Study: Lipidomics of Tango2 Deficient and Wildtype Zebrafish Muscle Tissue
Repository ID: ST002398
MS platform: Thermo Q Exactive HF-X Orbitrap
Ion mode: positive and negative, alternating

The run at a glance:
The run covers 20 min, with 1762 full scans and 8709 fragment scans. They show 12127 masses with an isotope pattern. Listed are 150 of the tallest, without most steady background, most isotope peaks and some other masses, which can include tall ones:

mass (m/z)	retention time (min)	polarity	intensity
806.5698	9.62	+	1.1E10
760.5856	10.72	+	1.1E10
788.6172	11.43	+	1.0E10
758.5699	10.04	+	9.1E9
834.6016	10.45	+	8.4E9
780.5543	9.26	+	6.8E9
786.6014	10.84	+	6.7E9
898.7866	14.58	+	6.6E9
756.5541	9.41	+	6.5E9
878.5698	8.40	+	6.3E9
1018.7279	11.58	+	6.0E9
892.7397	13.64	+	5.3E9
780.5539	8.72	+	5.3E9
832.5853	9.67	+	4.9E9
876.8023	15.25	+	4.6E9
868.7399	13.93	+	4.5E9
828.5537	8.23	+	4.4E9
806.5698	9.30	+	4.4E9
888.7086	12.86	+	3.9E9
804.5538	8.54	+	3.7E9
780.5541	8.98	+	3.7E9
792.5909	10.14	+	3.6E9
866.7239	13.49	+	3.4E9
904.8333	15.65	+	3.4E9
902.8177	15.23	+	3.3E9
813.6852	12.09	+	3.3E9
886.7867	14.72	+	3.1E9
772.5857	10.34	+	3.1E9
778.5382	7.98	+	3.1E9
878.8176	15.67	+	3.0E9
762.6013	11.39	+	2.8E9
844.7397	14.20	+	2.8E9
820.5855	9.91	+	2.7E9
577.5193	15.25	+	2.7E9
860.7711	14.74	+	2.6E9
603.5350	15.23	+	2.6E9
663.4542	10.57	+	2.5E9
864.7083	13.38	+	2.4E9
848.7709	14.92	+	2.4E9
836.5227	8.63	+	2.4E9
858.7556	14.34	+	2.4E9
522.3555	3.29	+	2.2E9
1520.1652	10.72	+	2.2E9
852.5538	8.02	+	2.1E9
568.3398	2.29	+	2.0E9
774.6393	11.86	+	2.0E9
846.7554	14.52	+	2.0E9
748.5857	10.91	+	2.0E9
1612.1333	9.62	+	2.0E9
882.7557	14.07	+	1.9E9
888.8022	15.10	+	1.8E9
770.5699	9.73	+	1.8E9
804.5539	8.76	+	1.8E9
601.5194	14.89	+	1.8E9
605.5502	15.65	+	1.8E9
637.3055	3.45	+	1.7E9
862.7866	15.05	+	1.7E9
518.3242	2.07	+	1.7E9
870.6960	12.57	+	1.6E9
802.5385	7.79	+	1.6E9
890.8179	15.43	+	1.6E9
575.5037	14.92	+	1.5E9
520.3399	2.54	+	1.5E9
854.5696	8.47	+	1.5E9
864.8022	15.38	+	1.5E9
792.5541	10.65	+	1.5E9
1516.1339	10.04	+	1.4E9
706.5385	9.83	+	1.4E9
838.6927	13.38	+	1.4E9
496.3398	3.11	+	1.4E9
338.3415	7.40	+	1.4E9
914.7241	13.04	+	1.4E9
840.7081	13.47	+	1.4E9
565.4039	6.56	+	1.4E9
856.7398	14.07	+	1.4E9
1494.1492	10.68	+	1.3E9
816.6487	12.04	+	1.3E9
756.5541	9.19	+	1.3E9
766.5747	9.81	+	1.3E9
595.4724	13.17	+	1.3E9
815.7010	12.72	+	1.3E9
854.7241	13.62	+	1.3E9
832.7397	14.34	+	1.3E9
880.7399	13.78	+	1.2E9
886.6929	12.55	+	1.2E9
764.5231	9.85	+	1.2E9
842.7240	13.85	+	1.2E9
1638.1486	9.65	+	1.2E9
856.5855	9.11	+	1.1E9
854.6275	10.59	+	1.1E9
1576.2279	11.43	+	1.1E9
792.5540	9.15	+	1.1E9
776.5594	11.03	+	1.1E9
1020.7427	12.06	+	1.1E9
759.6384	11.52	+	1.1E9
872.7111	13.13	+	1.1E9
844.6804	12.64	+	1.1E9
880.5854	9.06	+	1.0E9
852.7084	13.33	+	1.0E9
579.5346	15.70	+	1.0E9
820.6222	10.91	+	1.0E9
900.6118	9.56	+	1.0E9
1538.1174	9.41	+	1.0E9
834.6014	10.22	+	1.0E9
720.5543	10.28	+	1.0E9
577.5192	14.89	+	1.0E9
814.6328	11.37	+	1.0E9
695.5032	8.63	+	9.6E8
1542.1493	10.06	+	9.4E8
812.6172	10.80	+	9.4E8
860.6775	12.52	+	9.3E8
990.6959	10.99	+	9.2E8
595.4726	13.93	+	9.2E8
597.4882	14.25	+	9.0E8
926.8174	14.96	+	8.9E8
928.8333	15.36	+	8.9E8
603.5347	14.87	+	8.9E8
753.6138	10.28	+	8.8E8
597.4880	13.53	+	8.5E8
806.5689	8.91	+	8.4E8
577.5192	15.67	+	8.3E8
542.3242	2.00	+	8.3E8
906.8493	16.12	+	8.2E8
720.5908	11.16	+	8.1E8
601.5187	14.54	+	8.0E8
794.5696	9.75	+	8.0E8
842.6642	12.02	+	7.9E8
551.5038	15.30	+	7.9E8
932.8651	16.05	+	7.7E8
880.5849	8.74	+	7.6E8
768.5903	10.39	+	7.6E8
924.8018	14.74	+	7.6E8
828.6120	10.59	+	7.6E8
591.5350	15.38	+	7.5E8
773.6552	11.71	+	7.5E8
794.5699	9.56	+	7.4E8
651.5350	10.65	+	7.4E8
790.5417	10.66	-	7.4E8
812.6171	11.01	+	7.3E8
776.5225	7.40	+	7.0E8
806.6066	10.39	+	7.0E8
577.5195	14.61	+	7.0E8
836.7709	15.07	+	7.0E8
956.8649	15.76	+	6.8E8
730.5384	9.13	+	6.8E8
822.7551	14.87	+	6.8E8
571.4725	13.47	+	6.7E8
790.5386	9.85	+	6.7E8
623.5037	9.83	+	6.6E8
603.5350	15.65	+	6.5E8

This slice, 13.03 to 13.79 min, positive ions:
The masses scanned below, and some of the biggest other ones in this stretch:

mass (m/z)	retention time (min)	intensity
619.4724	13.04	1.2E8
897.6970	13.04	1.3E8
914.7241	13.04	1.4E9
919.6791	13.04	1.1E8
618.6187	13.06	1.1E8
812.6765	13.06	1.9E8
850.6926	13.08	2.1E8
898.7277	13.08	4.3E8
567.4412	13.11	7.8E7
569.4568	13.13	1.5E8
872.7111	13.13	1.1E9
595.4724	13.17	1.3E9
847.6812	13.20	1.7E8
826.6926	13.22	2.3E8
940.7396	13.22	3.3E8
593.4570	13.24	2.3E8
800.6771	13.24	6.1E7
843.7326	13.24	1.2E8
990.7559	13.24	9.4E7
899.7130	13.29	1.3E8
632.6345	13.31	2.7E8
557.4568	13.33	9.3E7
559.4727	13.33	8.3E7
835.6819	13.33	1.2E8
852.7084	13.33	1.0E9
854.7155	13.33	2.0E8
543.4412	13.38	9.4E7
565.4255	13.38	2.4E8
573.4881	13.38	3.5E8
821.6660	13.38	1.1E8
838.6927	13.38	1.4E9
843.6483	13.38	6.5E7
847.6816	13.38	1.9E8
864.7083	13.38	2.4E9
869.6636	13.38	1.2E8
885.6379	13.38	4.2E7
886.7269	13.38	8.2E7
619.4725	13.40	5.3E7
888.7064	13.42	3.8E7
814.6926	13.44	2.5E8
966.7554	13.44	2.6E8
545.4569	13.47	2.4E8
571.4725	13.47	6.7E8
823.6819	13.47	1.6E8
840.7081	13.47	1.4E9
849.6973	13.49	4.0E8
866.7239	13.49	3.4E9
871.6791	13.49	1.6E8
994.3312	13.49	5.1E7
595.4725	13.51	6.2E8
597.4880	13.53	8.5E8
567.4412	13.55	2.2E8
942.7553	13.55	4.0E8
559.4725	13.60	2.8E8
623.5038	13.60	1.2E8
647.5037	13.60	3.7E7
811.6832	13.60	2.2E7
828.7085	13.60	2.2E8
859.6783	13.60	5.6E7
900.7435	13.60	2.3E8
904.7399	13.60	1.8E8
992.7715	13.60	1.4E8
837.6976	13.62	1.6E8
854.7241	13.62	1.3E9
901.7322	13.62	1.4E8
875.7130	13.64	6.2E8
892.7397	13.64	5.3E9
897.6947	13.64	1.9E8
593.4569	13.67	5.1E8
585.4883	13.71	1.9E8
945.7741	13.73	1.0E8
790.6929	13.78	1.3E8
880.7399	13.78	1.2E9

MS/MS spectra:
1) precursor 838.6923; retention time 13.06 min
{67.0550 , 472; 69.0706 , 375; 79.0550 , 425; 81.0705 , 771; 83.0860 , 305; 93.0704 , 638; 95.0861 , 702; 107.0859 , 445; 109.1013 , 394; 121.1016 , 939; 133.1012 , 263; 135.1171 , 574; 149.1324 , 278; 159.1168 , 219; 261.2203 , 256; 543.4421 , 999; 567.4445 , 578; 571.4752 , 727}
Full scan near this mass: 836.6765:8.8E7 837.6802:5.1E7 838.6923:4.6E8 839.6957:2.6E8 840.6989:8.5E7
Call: [M+NH4]+ of TG 50:7, C53H88O6 (rule-based lipid annotation).
Fragment ions:
571.4752 C37H63O4+
567.4445 C37H59O4+
543.4421 C35H59O4+
159.1168 C12H15+
149.1324 C11H17+
135.1171 C10H15+
133.1012 C10H13+
121.1016 C9H13+
109.1013 C8H13+
107.0859 C8H11+
95.0861 C7H11+
93.0704 C7H9+
83.0860 C6H11+
81.0705 C6H9+
79.0550 C6H7+
69.0706 C5H9+
67.0550 C5H7+

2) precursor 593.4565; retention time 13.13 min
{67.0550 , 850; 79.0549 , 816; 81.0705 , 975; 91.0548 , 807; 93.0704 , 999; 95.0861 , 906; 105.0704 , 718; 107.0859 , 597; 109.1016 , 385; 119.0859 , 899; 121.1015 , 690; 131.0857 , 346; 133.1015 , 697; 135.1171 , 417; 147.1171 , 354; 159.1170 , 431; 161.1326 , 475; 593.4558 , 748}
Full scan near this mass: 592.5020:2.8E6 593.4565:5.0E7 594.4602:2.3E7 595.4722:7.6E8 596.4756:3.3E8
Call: Ion C39H61O4+, likely [M+H-H2O]+ of C39H62O5; structure open.
Fragment ions:
593.4558 precursor
161.1326 C12H17+
159.1170 C12H15+
147.1171 C11H15+
135.1171 C10H15+
133.1015 C10H13+
131.0857 C10H11+
121.1015 C9H13+
119.0859 C9H11+
109.1016 C8H13+
107.0859 C8H11+
105.0704 C8H9+
95.0861 C7H11+
93.0704 C7H9+
91.0548 C7H7+
81.0705 C6H9+
79.0549 C6H7+
67.0550 C5H7+

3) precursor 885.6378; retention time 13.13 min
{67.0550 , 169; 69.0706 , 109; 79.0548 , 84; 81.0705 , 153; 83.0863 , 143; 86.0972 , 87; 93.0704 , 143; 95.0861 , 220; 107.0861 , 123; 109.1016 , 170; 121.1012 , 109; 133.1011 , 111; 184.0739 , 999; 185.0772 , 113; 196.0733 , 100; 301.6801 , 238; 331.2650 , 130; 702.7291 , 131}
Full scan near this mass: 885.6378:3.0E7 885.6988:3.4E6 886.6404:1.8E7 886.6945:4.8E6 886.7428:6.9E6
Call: Fragments with one fitting formula: 133.1011 C10H13+, 121.1012 C9H13+, 109.1016 C8H13+, 107.0861 C8H11+, 95.0861 C7H11+, 93.0704 C7H9+, 86.0972 C5H12N+, 83.0863 C6H11+, 81.0705 C6H9+, 79.0548 C6H7+, 69.0706 C5H9+, 67.0550 C5H7+.

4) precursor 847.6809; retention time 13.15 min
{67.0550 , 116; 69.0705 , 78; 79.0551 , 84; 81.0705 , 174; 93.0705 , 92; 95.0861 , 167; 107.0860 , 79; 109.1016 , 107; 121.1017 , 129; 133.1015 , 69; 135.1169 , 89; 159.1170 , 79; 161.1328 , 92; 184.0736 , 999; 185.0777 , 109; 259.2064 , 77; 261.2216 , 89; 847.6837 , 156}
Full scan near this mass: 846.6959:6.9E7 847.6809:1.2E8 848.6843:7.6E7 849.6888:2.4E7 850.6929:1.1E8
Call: Fragments with one fitting formula: 161.1328 C12H17+, 159.1170 C12H15+, 135.1169 C10H15+, 133.1015 C10H13+, 121.1017 C9H13+, 109.1016 C8H13+, 107.0860 C8H11+, 95.0861 C7H11+, 93.0705 C7H9+, 81.0705 C6H9+, 79.0551 C6H7+, 69.0705 C5H9+, 67.0550 C5H7+.

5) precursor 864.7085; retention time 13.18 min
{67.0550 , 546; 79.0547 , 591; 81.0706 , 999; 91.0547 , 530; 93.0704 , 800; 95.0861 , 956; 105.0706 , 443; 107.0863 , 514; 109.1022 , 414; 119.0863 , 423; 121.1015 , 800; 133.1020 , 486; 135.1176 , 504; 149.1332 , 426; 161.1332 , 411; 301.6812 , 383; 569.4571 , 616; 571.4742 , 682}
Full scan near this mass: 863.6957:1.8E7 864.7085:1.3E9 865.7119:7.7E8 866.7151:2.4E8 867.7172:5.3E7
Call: Ion formula probably C55H94NO6+.
Fragment ions:
571.4742 C37H63O4+
569.4571 C37H61O4+
161.1332 C12H17+
149.1332 C11H17+
135.1176 C10H15+
133.1020 C10H13+
121.1015 C9H13+
119.0863 C9H11+
109.1022 C8H13+
107.0863 C8H11+
105.0706 C8H9+
95.0861 C7H11+
93.0704 C7H9+
91.0547 C7H7+
81.0706 C6H9+
79.0547 C6H7+
67.0550 C5H7+

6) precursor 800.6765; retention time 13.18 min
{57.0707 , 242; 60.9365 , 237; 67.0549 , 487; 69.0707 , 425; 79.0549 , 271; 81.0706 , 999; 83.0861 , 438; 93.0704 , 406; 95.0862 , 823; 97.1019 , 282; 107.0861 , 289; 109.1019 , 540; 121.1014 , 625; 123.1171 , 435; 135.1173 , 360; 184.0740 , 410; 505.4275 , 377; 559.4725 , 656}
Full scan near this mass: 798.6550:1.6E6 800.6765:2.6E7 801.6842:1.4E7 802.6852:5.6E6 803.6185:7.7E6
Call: triacylglycerol; TG 47:5; C50H86O6; [M+NH4]+.
Fragment ions:
559.4725 C36H63O4+
505.4275 C32H57O4+
135.1173 C10H15+
123.1171 C9H15+
121.1014 C9H13+
109.1019 C8H13+
107.0861 C8H11+
97.1019 C7H13+
95.0862 C7H11+
93.0704 C7H9+
83.0861 C6H11+
81.0706 C6H9+
79.0549 C6H7+
69.0707 C5H9+
67.0549 C5H7+
57.0707 C4H9+

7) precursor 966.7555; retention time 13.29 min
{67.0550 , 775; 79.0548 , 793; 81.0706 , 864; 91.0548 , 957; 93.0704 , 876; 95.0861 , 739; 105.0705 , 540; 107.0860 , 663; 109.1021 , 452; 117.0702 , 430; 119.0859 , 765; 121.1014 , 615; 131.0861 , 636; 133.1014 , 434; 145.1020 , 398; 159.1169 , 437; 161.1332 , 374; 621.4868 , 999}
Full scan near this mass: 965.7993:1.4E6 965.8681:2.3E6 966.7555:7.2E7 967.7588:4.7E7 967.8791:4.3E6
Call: Ion formula C63H100NO6+; adduct and structure open.
Fragment ions:
161.1332 C12H17+
159.1169 C12H15+
145.1020 C11H13+
133.1014 C10H13+
131.0861 C10H11+
121.1014 C9H13+
119.0859 C9H11+
117.0702 C9H9+
109.1021 C8H13+
107.0860 C8H11+
105.0705 C8H9+
95.0861 C7H11+
93.0704 C7H9+
91.0548 C7H7+
81.0706 C6H9+
79.0548 C6H7+
67.0550 C5H7+

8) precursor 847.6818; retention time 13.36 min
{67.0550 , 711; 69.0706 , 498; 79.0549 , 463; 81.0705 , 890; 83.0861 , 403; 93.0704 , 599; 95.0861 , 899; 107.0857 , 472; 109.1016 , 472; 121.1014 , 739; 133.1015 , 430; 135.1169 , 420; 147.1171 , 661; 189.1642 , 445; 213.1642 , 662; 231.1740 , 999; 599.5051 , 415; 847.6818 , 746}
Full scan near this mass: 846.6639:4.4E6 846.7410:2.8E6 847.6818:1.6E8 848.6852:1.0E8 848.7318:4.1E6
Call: Comes out with scan 5, and the two masses fit one molecule, C55H90O6, as [M+NH4]+ there and [M+H]+ here. So this ion is probably C55H91O6+.
Fragment ions:
847.6818 precursor
599.5051 C39H67O4+
213.1642 C16H21+
189.1642 C14H21+
147.1171 C11H15+
135.1169 C10H15+
133.1015 C10H13+
121.1014 C9H13+
109.1016 C8H13+
107.0857 C8H11+
95.0861 C7H11+
93.0704 C7H9+
83.0861 C6H11+
81.0705 C6H9+
79.0549 C6H7+
69.0706 C5H9+
67.0550 C5H7+

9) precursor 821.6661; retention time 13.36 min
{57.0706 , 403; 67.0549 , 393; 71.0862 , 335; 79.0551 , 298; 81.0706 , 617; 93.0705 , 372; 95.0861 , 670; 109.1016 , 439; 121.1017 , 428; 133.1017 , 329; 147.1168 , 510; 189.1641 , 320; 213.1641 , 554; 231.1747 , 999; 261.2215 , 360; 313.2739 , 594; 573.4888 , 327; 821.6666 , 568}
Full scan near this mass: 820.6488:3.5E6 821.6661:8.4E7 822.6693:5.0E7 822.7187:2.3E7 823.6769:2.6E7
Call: This mass peaks at the same time as that of scan 1, and the two masses fit one molecule, C53H88O6, as [M+NH4]+ there and [M+H]+ here. So this ion is probably C53H89O6+.
Fragment ions:
821.6666 precursor
573.4888 C37H65O4+
313.2739 C19H37O3+
261.2215 C18H29O+
231.1747 C16H23O+
213.1641 C16H21+
189.1641 C14H21+
147.1168 C11H15+
133.1017 C10H13+
121.1017 C9H13+
109.1016 C8H13+
95.0861 C7H11+
93.0705 C7H9+
81.0706 C6H9+
79.0551 C6H7+
71.0862 C5H11+
67.0549 C5H7+
57.0706 C4H9+

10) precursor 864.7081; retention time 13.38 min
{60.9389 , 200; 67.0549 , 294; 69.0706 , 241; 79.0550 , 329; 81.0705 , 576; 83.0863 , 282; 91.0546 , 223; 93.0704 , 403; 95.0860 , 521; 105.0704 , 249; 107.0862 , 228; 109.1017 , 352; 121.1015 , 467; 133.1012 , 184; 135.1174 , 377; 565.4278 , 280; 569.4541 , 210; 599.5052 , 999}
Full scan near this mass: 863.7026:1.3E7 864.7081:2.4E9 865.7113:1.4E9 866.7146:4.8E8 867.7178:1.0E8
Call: Ion formula probably C55H94NO6+.
Fragment ions:
599.5052 C39H67O4+
565.4278 C37H57O4+
135.1174 C10H15+
133.1012 C10H13+
121.1015 C9H13+
109.1017 C8H13+
107.0862 C8H11+
105.0704 C8H9+
95.0860 C7H11+
93.0704 C7H9+
91.0546 C7H7+
83.0863 C6H11+
81.0705 C6H9+
79.0550 C6H7+
69.0706 C5H9+
67.0549 C5H7+

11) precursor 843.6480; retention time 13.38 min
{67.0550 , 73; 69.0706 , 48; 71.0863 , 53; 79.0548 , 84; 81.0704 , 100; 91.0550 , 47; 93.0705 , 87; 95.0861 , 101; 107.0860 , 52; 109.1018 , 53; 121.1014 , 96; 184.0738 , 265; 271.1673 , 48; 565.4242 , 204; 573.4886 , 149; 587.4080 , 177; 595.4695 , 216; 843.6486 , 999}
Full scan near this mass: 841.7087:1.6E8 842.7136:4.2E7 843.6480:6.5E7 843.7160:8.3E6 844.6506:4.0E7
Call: This mass peaks at the same time as that of scan 1, and the two masses fit one molecule, C53H88O6, as [M+NH4]+ there and [M+Na]+ here. Without that clue: Fragments with one fitting formula: 121.1014 C9H13+, 109.1018 C8H13+, 107.0860 C8H11+, 95.0861 C7H11+, 93.0705 C7H9+, 91.0550 C7H7+, 81.0704 C6H9+, 79.0548 C6H7+, 71.0863 C5H11+, 69.0706 C5H9+, 67.0550 C5H7+.

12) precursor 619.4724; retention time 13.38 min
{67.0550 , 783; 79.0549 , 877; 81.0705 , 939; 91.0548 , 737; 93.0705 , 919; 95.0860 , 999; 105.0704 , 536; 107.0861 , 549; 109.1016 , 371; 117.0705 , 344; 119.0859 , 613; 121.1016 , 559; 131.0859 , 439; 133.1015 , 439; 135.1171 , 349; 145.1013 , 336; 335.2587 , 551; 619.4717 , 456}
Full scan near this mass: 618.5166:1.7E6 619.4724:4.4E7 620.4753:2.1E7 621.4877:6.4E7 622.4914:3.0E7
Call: Ion formula probably C41H63O4+.
Fragment ions:
619.4717 precursor
335.2587 C21H35O3+
145.1013 C11H13+
135.1171 C10H15+
133.1015 C10H13+
131.0859 C10H11+
121.1016 C9H13+
119.0859 C9H11+
117.0705 C9H9+
109.1016 C8H13+
107.0861 C8H11+
105.0704 C8H9+
95.0860 C7H11+
93.0705 C7H9+
91.0548 C7H7+
81.0705 C6H9+
79.0549 C6H7+
67.0550 C5H7+

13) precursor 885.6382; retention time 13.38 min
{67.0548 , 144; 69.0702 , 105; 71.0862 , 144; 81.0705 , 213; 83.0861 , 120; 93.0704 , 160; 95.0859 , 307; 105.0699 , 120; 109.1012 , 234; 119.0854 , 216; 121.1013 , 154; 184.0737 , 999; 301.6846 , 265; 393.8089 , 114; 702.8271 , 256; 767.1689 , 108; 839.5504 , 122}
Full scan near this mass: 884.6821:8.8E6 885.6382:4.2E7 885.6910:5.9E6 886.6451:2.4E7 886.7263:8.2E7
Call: This mass peaks at the same time as that of scan 5, and the two masses fit one molecule, C55H90O6, as [M+NH4]+ there and [M+K]+ here. Going by this scan only: Fragments with one fitting formula: 121.1013 C9H13+, 119.0854 C9H11+, 109.1012 C8H13+, 105.0699 C8H9+, 95.0859 C7H11+, 93.0704 C7H9+, 83.0861 C6H11+, 81.0705 C6H9+, 71.0862 C5H11+, 69.0702 C5H9+, 67.0548 C5H7+.

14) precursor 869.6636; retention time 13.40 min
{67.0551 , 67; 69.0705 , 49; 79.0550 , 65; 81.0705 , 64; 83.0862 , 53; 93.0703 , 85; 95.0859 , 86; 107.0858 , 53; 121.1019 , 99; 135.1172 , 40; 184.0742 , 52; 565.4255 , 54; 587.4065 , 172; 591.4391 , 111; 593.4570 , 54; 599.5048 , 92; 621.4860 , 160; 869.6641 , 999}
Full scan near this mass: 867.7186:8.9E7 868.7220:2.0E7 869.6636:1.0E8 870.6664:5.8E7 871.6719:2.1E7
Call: This mass peaks at the same time as that of scan 5, and the two masses fit one molecule, C55H90O6, as [M+NH4]+ there and [M+Na]+ here. Without that clue: Fragments with one fitting formula: 135.1172 C10H15+, 121.1019 C9H13+, 107.0858 C8H11+, 95.0859 C7H11+, 93.0703 C7H9+, 83.0862 C6H11+, 81.0705 C6H9+, 79.0550 C6H7+, 69.0705 C5H9+, 67.0551 C5H7+.

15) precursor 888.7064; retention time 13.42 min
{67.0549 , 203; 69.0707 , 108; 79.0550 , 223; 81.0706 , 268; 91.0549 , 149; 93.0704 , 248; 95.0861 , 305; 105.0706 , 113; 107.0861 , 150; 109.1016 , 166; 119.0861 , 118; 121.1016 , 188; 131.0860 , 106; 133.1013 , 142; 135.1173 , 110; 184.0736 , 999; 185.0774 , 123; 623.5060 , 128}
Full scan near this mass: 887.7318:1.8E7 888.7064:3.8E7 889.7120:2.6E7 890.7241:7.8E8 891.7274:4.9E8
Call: Fragments with one fitting formula: 135.1173 C10H15+, 133.1013 C10H13+, 131.0860 C10H11+, 121.1016 C9H13+, 119.0861 C9H11+, 109.1016 C8H13+, 107.0861 C8H11+, 105.0706 C8H9+, 95.0861 C7H11+, 93.0704 C7H9+, 91.0549 C7H7+, 81.0706 C6H9+, 79.0550 C6H7+, 69.0707 C5H9+, 67.0549 C5H7+.

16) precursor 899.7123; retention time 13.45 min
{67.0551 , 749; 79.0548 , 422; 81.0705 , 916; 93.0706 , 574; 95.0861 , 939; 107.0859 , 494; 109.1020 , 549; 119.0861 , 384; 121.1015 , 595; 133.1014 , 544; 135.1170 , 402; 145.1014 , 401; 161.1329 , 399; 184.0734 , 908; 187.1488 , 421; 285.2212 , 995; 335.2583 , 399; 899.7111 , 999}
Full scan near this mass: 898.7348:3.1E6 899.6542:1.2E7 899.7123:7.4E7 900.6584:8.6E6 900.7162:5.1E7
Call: Fragments with one fitting formula: 161.1329 C12H17+, 145.1014 C11H13+, 135.1170 C10H15+, 133.1014 C10H13+, 121.1015 C9H13+, 119.0861 C9H11+, 109.1020 C8H13+, 107.0859 C8H11+, 95.0861 C7H11+, 93.0706 C7H9+, 81.0705 C6H9+, 79.0548 C6H7+, 67.0551 C5H7+.

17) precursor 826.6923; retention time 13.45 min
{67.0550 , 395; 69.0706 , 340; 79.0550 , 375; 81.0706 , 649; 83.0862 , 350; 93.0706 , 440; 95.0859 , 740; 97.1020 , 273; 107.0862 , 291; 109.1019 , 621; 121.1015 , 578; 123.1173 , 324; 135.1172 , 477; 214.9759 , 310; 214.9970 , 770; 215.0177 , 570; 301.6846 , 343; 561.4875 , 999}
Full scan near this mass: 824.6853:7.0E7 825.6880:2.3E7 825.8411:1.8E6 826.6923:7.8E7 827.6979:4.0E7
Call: Ion formula C52H92NO6+; adduct and structure open. Class: Glycerolipids.
Fragment ions:
135.1172 C10H15+
123.1173 C9H15+
121.1015 C9H13+
109.1019 C8H13+
107.0862 C8H11+
97.1020 C7H13+
95.0859 C7H11+
93.0706 C7H9+
83.0862 C6H11+
81.0706 C6H9+
79.0550 C6H7+
69.0706 C5H9+
67.0550 C5H7+

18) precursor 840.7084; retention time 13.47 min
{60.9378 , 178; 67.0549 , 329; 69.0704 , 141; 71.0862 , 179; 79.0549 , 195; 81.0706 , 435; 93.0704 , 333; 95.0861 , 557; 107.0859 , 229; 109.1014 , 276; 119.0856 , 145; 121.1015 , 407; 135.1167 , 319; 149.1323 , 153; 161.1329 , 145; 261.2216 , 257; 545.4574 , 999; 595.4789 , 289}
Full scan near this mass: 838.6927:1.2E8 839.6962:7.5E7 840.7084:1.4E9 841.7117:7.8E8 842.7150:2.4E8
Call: [M+NH4]+ of TG 50:6, C53H90O6 (rule-based lipid annotation).
Fragment ions:
545.4574 C35H61O4+
261.2216 C18H29O+
161.1329 C12H17+
149.1323 C11H17+
135.1167 C10H15+
121.1015 C9H13+
119.0856 C9H11+
109.1014 C8H13+
107.0859 C8H11+
95.0861 C7H11+
93.0704 C7H9+
81.0706 C6H9+
79.0549 C6H7+
71.0862 C5H11+
69.0704 C5H9+
67.0549 C5H7+

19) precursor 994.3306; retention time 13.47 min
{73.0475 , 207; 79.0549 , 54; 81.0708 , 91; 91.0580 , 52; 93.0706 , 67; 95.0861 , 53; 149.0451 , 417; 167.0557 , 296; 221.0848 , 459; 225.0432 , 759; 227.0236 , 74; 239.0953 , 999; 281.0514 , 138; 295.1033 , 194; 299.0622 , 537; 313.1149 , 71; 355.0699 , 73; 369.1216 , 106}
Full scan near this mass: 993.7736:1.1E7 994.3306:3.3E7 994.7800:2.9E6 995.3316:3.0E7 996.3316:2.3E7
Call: Fragments with one fitting formula: 149.0451 C5H9O5+, 95.0861 C7H11+, 93.0706 C7H9+, 81.0708 C6H9+, 79.0549 C6H7+.

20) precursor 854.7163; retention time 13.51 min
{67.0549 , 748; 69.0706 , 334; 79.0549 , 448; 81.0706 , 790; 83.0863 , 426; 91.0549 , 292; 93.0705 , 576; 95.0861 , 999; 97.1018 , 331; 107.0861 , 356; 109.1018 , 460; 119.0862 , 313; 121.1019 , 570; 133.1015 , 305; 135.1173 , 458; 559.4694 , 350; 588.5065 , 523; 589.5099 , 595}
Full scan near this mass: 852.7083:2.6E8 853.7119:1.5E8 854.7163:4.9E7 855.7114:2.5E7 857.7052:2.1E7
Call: Ion formula probably C54H94NO6+. Class: Glycerolipids. What was isolated is the M+2 isotope of that ion.

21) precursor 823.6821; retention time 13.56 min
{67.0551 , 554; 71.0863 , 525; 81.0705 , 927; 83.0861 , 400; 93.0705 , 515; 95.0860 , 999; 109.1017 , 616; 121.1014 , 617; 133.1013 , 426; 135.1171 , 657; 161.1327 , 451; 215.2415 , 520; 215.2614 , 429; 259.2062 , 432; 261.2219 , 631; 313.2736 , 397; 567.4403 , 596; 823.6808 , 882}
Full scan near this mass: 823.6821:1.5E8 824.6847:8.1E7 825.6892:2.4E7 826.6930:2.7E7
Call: Comes out with scan 18, and together they fit one molecule, C53H90O6, as [M+NH4]+ there and [M+H]+ here. The ion is then C53H91O6+.
Fragment ions:
823.6808 precursor
261.2219 C18H29O+
259.2062 C18H27O+
161.1327 C12H17+
135.1171 C10H15+
133.1013 C10H13+
121.1014 C9H13+
109.1017 C8H13+
95.0860 C7H11+
93.0705 C7H9+
83.0861 C6H11+
81.0705 C6H9+
71.0863 C5H11+
67.0551 C5H7+

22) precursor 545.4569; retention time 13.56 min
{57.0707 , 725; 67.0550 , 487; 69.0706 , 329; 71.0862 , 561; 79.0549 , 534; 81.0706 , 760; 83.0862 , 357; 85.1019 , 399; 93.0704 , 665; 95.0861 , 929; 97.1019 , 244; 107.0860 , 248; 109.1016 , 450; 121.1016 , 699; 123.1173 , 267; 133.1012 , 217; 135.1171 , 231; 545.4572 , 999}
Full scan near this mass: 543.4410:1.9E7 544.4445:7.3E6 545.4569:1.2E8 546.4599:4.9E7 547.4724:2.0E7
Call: Appears at about the same time as scan 18, which has this ion among its fragments, so it may be a piece formed before the scan. From this scan alone: Ion formula probably C35H61O4+.
Fragment ions:
545.4572 precursor
135.1171 C10H15+
133.1012 C10H13+
123.1173 C9H15+
121.1016 C9H13+
109.1016 C8H13+
107.0860 C8H11+
97.1019 C7H13+
95.0861 C7H11+
93.0704 C7H9+
85.1019 C6H13+
83.0862 C6H11+
81.0706 C6H9+
79.0549 C6H7+
71.0862 C5H11+
69.0706 C5H9+
67.0550 C5H7+
57.0707 C4H9+

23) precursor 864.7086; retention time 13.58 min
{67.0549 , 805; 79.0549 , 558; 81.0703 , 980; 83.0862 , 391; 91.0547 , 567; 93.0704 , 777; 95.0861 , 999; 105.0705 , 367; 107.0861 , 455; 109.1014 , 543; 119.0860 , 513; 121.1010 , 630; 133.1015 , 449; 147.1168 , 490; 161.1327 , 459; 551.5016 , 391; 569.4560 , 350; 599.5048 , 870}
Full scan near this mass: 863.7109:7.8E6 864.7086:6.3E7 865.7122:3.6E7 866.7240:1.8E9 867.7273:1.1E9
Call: Ion formula probably C55H94NO6+.
Fragment ions:
599.5048 C39H67O4+
161.1327 C12H17+
147.1168 C11H15+
133.1015 C10H13+
121.1010 C9H13+
119.0860 C9H11+
109.1014 C8H13+
107.0861 C8H11+
105.0705 C8H9+
95.0861 C7H11+
93.0704 C7H9+
91.0547 C7H7+
83.0862 C6H11+
81.0703 C6H9+
79.0549 C6H7+
67.0549 C5H7+

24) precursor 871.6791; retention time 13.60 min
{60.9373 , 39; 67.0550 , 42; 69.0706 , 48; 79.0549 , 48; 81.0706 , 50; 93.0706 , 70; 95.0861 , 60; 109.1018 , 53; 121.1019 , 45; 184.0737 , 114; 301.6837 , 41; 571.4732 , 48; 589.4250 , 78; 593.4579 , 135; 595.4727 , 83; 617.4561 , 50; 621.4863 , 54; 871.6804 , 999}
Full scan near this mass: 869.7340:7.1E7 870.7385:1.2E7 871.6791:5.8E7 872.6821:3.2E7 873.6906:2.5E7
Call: Fragments with one fitting formula: 121.1019 C9H13+, 109.1018 C8H13+, 95.0861 C7H11+, 93.0706 C7H9+, 81.0706 C6H9+, 79.0549 C6H7+, 69.0706 C5H9+, 67.0550 C5H7+.

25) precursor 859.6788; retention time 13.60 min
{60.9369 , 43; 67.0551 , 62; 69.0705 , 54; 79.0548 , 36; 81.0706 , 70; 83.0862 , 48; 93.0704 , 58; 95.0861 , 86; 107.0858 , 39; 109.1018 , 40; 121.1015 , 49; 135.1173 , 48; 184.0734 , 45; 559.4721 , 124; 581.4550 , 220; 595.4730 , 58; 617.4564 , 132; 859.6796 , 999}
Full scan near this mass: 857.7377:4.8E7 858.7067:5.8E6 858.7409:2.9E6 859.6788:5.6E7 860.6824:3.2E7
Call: Ion formula probably C54H92NaO6+.
Fragment ions:
859.6796 precursor
617.4564 C39H62NaO4+
581.4550 C36H62NaO4+
135.1173 C10H15+
121.1015 C9H13+
109.1018 C8H13+
107.0858 C8H11+
95.0861 C7H11+
93.0704 C7H9+
83.0862 C6H11+
81.0706 C6H9+
79.0548 C6H7+
69.0705 C5H9+
67.0551 C5H7+

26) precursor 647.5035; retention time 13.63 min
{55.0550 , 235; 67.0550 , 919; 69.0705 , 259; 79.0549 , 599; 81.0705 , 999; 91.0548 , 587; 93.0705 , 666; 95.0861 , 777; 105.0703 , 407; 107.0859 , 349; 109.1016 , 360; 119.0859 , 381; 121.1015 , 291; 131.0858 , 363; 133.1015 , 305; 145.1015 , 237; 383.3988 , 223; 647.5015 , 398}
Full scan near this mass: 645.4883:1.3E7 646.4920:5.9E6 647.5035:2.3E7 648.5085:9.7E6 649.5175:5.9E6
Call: Ion C43H67O4+, likely [M+H-H2O]+ of C43H68O5; structure open.
Fragment ions:
647.5015 precursor
145.1015 C11H13+
133.1015 C10H13+
131.0858 C10H11+
121.1015 C9H13+
119.0859 C9H11+
109.1016 C8H13+
107.0859 C8H11+
105.0703 C8H9+
95.0861 C7H11+
93.0705 C7H9+
91.0548 C7H7+
81.0705 C6H9+
79.0549 C6H7+
69.0705 C5H9+
67.0550 C5H7+
55.0550 C4H7+

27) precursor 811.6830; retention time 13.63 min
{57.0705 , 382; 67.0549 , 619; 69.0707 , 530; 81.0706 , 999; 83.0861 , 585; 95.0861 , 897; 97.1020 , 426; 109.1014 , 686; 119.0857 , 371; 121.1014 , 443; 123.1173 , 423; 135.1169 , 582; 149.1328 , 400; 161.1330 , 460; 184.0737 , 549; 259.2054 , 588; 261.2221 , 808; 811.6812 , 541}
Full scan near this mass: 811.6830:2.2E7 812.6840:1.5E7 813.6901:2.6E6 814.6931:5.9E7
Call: Fragments with one fitting formula: 161.1330 C12H17+, 149.1328 C11H17+, 135.1169 C10H15+, 123.1173 C9H15+, 121.1014 C9H13+, 119.0857 C9H11+, 109.1014 C8H13+, 97.1020 C7H13+, 95.0861 C7H11+, 83.0861 C6H11+, 81.0706 C6H9+, 69.0707 C5H9+, 67.0549 C5H7+, 57.0705 C4H9+.

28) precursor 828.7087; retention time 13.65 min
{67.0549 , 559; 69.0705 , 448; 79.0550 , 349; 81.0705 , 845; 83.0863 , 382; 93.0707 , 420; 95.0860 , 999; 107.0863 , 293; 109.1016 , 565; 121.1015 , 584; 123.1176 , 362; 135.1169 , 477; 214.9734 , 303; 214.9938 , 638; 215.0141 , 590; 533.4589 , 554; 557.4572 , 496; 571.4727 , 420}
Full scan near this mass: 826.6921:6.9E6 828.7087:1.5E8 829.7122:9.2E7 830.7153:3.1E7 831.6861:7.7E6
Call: Lipid: TG 49:5 (C52H90O6, [M+NH4]+). Sum composition; the individual chains are not resolved.
Fragment ions:
571.4727 C37H63O4+
557.4572 C36H61O4+
533.4589 C34H61O4+
135.1169 C10H15+
123.1176 C9H15+
121.1015 C9H13+
109.1016 C8H13+
107.0863 C8H11+
95.0860 C7H11+
93.0707 C7H9+
83.0863 C6H11+
81.0705 C6H9+
79.0550 C6H7+
69.0705 C5H9+
67.0549 C5H7+

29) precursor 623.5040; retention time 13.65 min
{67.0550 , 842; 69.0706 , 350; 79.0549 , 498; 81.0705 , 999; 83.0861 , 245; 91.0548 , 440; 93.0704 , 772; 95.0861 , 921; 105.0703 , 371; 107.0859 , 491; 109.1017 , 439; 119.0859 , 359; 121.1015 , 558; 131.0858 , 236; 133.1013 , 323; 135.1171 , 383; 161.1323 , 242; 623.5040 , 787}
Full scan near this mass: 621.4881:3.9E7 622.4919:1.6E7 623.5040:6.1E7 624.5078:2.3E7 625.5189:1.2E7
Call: Ion formula probably C41H67O4+.
Fragment ions:
623.5040 precursor
161.1323 C12H17+
135.1171 C10H15+
133.1013 C10H13+
131.0858 C10H11+
121.1015 C9H13+
119.0859 C9H11+
109.1017 C8H13+
107.0859 C8H11+
105.0703 C8H9+
95.0861 C7H11+
93.0704 C7H9+
91.0548 C7H7+
83.0861 C6H11+
81.0705 C6H9+
79.0549 C6H7+
69.0706 C5H9+
67.0550 C5H7+

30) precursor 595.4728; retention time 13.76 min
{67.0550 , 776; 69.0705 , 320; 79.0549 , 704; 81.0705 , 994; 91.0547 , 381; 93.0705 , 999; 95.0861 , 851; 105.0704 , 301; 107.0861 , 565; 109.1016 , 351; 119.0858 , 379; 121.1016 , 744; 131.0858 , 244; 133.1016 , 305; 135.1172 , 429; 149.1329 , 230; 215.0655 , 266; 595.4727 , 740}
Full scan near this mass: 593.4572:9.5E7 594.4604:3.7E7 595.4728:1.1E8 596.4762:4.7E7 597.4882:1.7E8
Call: Ion formula probably C39H63O4+.
Fragment ions:
595.4727 precursor
149.1329 C11H17+
135.1172 C10H15+
133.1016 C10H13+
131.0858 C10H11+
121.1016 C9H13+
119.0858 C9H11+
109.1016 C8H13+
107.0861 C8H11+
105.0704 C8H9+
95.0861 C7H11+
93.0705 C7H9+
91.0547 C7H7+
81.0705 C6H9+
79.0549 C6H7+
69.0705 C5H9+
67.0550 C5H7+

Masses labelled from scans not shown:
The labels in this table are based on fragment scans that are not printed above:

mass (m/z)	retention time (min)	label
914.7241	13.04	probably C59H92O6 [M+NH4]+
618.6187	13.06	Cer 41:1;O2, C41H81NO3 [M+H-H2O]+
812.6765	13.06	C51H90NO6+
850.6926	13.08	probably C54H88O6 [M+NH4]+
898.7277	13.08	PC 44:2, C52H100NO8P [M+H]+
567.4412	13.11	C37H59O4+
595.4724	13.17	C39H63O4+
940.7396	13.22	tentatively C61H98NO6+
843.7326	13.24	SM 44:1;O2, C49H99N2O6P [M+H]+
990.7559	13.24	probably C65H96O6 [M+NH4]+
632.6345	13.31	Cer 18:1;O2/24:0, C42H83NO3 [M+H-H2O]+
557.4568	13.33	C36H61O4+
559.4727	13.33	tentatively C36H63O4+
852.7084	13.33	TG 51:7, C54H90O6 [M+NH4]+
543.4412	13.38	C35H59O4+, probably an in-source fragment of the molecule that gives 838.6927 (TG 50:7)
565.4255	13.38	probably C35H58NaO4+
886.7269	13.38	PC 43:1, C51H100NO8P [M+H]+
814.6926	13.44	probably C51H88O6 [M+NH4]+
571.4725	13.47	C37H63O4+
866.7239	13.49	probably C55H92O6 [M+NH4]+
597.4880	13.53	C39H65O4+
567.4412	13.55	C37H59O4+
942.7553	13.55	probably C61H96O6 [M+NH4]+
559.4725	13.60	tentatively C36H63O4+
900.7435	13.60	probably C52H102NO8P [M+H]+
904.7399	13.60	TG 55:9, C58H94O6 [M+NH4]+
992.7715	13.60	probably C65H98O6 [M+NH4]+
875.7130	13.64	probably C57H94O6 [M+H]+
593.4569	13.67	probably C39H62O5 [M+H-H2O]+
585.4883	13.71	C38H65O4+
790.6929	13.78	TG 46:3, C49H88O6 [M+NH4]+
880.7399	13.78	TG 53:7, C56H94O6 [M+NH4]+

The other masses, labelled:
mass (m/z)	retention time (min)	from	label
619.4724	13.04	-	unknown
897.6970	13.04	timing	probably [M+H]+ of the molecule that gives 914.7241 (C59H92O6)
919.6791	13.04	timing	probably [M+Na]+ of the molecule that gives 914.7241 (C59H92O6)
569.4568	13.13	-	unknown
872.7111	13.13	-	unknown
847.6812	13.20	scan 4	unknown
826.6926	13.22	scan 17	C52H92NO6+
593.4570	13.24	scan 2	probably C39H62O5 [M+H-H2O]+
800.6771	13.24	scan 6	TG 47:5, C50H86O6 [M+NH4]+
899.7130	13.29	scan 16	unknown
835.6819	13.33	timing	probably [M+H]+ of the molecule that gives 852.7084 (TG 51:7)
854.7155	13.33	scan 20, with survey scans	probably an isotope peak of 852.7084
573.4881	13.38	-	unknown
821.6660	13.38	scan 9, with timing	probably [M+H]+ of the molecule that gives 838.6927 (TG 50:7)
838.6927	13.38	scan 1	TG 50:7, C53H88O6 [M+NH4]+
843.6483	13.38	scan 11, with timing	probably [M+Na]+ of the molecule that gives 838.6927 (TG 50:7)
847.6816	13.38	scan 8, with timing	probably [M+H]+ of the molecule that gives 864.7083 (tentatively C55H90O6)
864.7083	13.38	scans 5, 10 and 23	tentatively C55H94NO6+, which with 847.6816, 869.6636 and 885.6379 fits [M+NH4]+ of C55H90O6
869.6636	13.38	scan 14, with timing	probably [M+Na]+ of the molecule that gives 864.7083 (tentatively C55H90O6)
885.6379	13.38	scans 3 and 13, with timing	probably [M+K]+ of the molecule that gives 864.7083 (tentatively C55H90O6)
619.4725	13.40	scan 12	tentatively C41H63O4+
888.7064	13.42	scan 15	unknown
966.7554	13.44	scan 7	C63H100NO6+
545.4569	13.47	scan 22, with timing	C35H61O4+, probably an in-source fragment of the molecule that gives 840.7081 (TG 50:6)
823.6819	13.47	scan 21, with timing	probably [M+H]+ of the molecule that gives 840.7081 (TG 50:6)
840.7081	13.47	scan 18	TG 50:6, C53H90O6 [M+NH4]+
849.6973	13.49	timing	probably [M+H]+ of the molecule that gives 866.7239 (C55H92O6)
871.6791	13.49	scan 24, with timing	probably [M+Na]+ of the molecule that gives 866.7239 (C55H92O6)
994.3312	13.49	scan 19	unknown
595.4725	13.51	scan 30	tentatively C39H63O4+
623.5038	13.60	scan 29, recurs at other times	tentatively C41H67O4+ (perhaps background, or a peak's tail)
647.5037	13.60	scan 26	probably C43H68O5 [M+H-H2O]+
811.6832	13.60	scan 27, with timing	probably [M+H]+ of the molecule that gives 828.7085 (TG 49:5)
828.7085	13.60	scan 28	TG 49:5, C52H90O6 [M+NH4]+
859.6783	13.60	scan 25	tentatively C54H92NaO6+, which with 837.6976 and 854.7241 fits [M+Na]+ of C54H92O6
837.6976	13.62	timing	probably [M+H]+ of the molecule that gives 859.6783 (tentatively C54H92O6)
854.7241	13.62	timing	probably [M+NH4]+ of the molecule that gives 859.6783 (tentatively C54H92O6)
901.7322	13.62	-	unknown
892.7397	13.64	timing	probably [M+NH4]+ of the molecule that gives 875.7130 (C57H94O6)
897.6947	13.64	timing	probably [M+Na]+ of the molecule that gives 875.7130 (C57H94O6)
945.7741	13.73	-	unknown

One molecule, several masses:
- At 13.04 min, 3 masses probably come from one molecule, C59H92O6: 914.7241 [M+NH4]+, 897.6970 [M+H]+ and 919.6791 [M+Na]+.
- At 13.33 min, 2 masses probably come from one molecule, TG 51:7 (C54H90O6): 852.7084 [M+NH4]+ and 835.6819 [M+H]+.
- At 13.38 min, 4 masses probably come from one molecule, TG 50:7 (C53H88O6): 838.6927 [M+NH4]+, 821.6660 [M+H]+, 843.6483 [M+Na]+ and 543.4412 fragment.
- At 13.38 min, 4 masses probably come from one molecule, C55H90O6: 864.7083 [M+NH4]+, 847.6816 [M+H]+, 869.6636 [M+Na]+ and 885.6379 [M+K]+.
- At 13.47 min, 3 masses probably come from one molecule, TG 50:6 (C53H90O6): 840.7081 [M+NH4]+, 823.6819 [M+H]+ and 545.4569 fragment.
- At 13.49 min, 3 masses probably come from one molecule, C55H92O6: 866.7239 [M+NH4]+, 849.6973 [M+H]+ and 871.6791 [M+Na]+.
- At 13.60 min, 2 masses probably come from one molecule, TG 49:5 (C52H90O6): 828.7085 [M+NH4]+ and 811.6832 [M+H]+.
- At 13.60 min, 3 masses probably come from one molecule, C54H92O6: 859.6783 [M+Na]+, 837.6976 [M+H]+ and 854.7241 [M+NH4]+.
- At 13.64 min, 3 masses probably come from one molecule, C57H94O6: 875.7130 [M+H]+, 897.6947 [M+Na]+ and 892.7397 [M+NH4]+.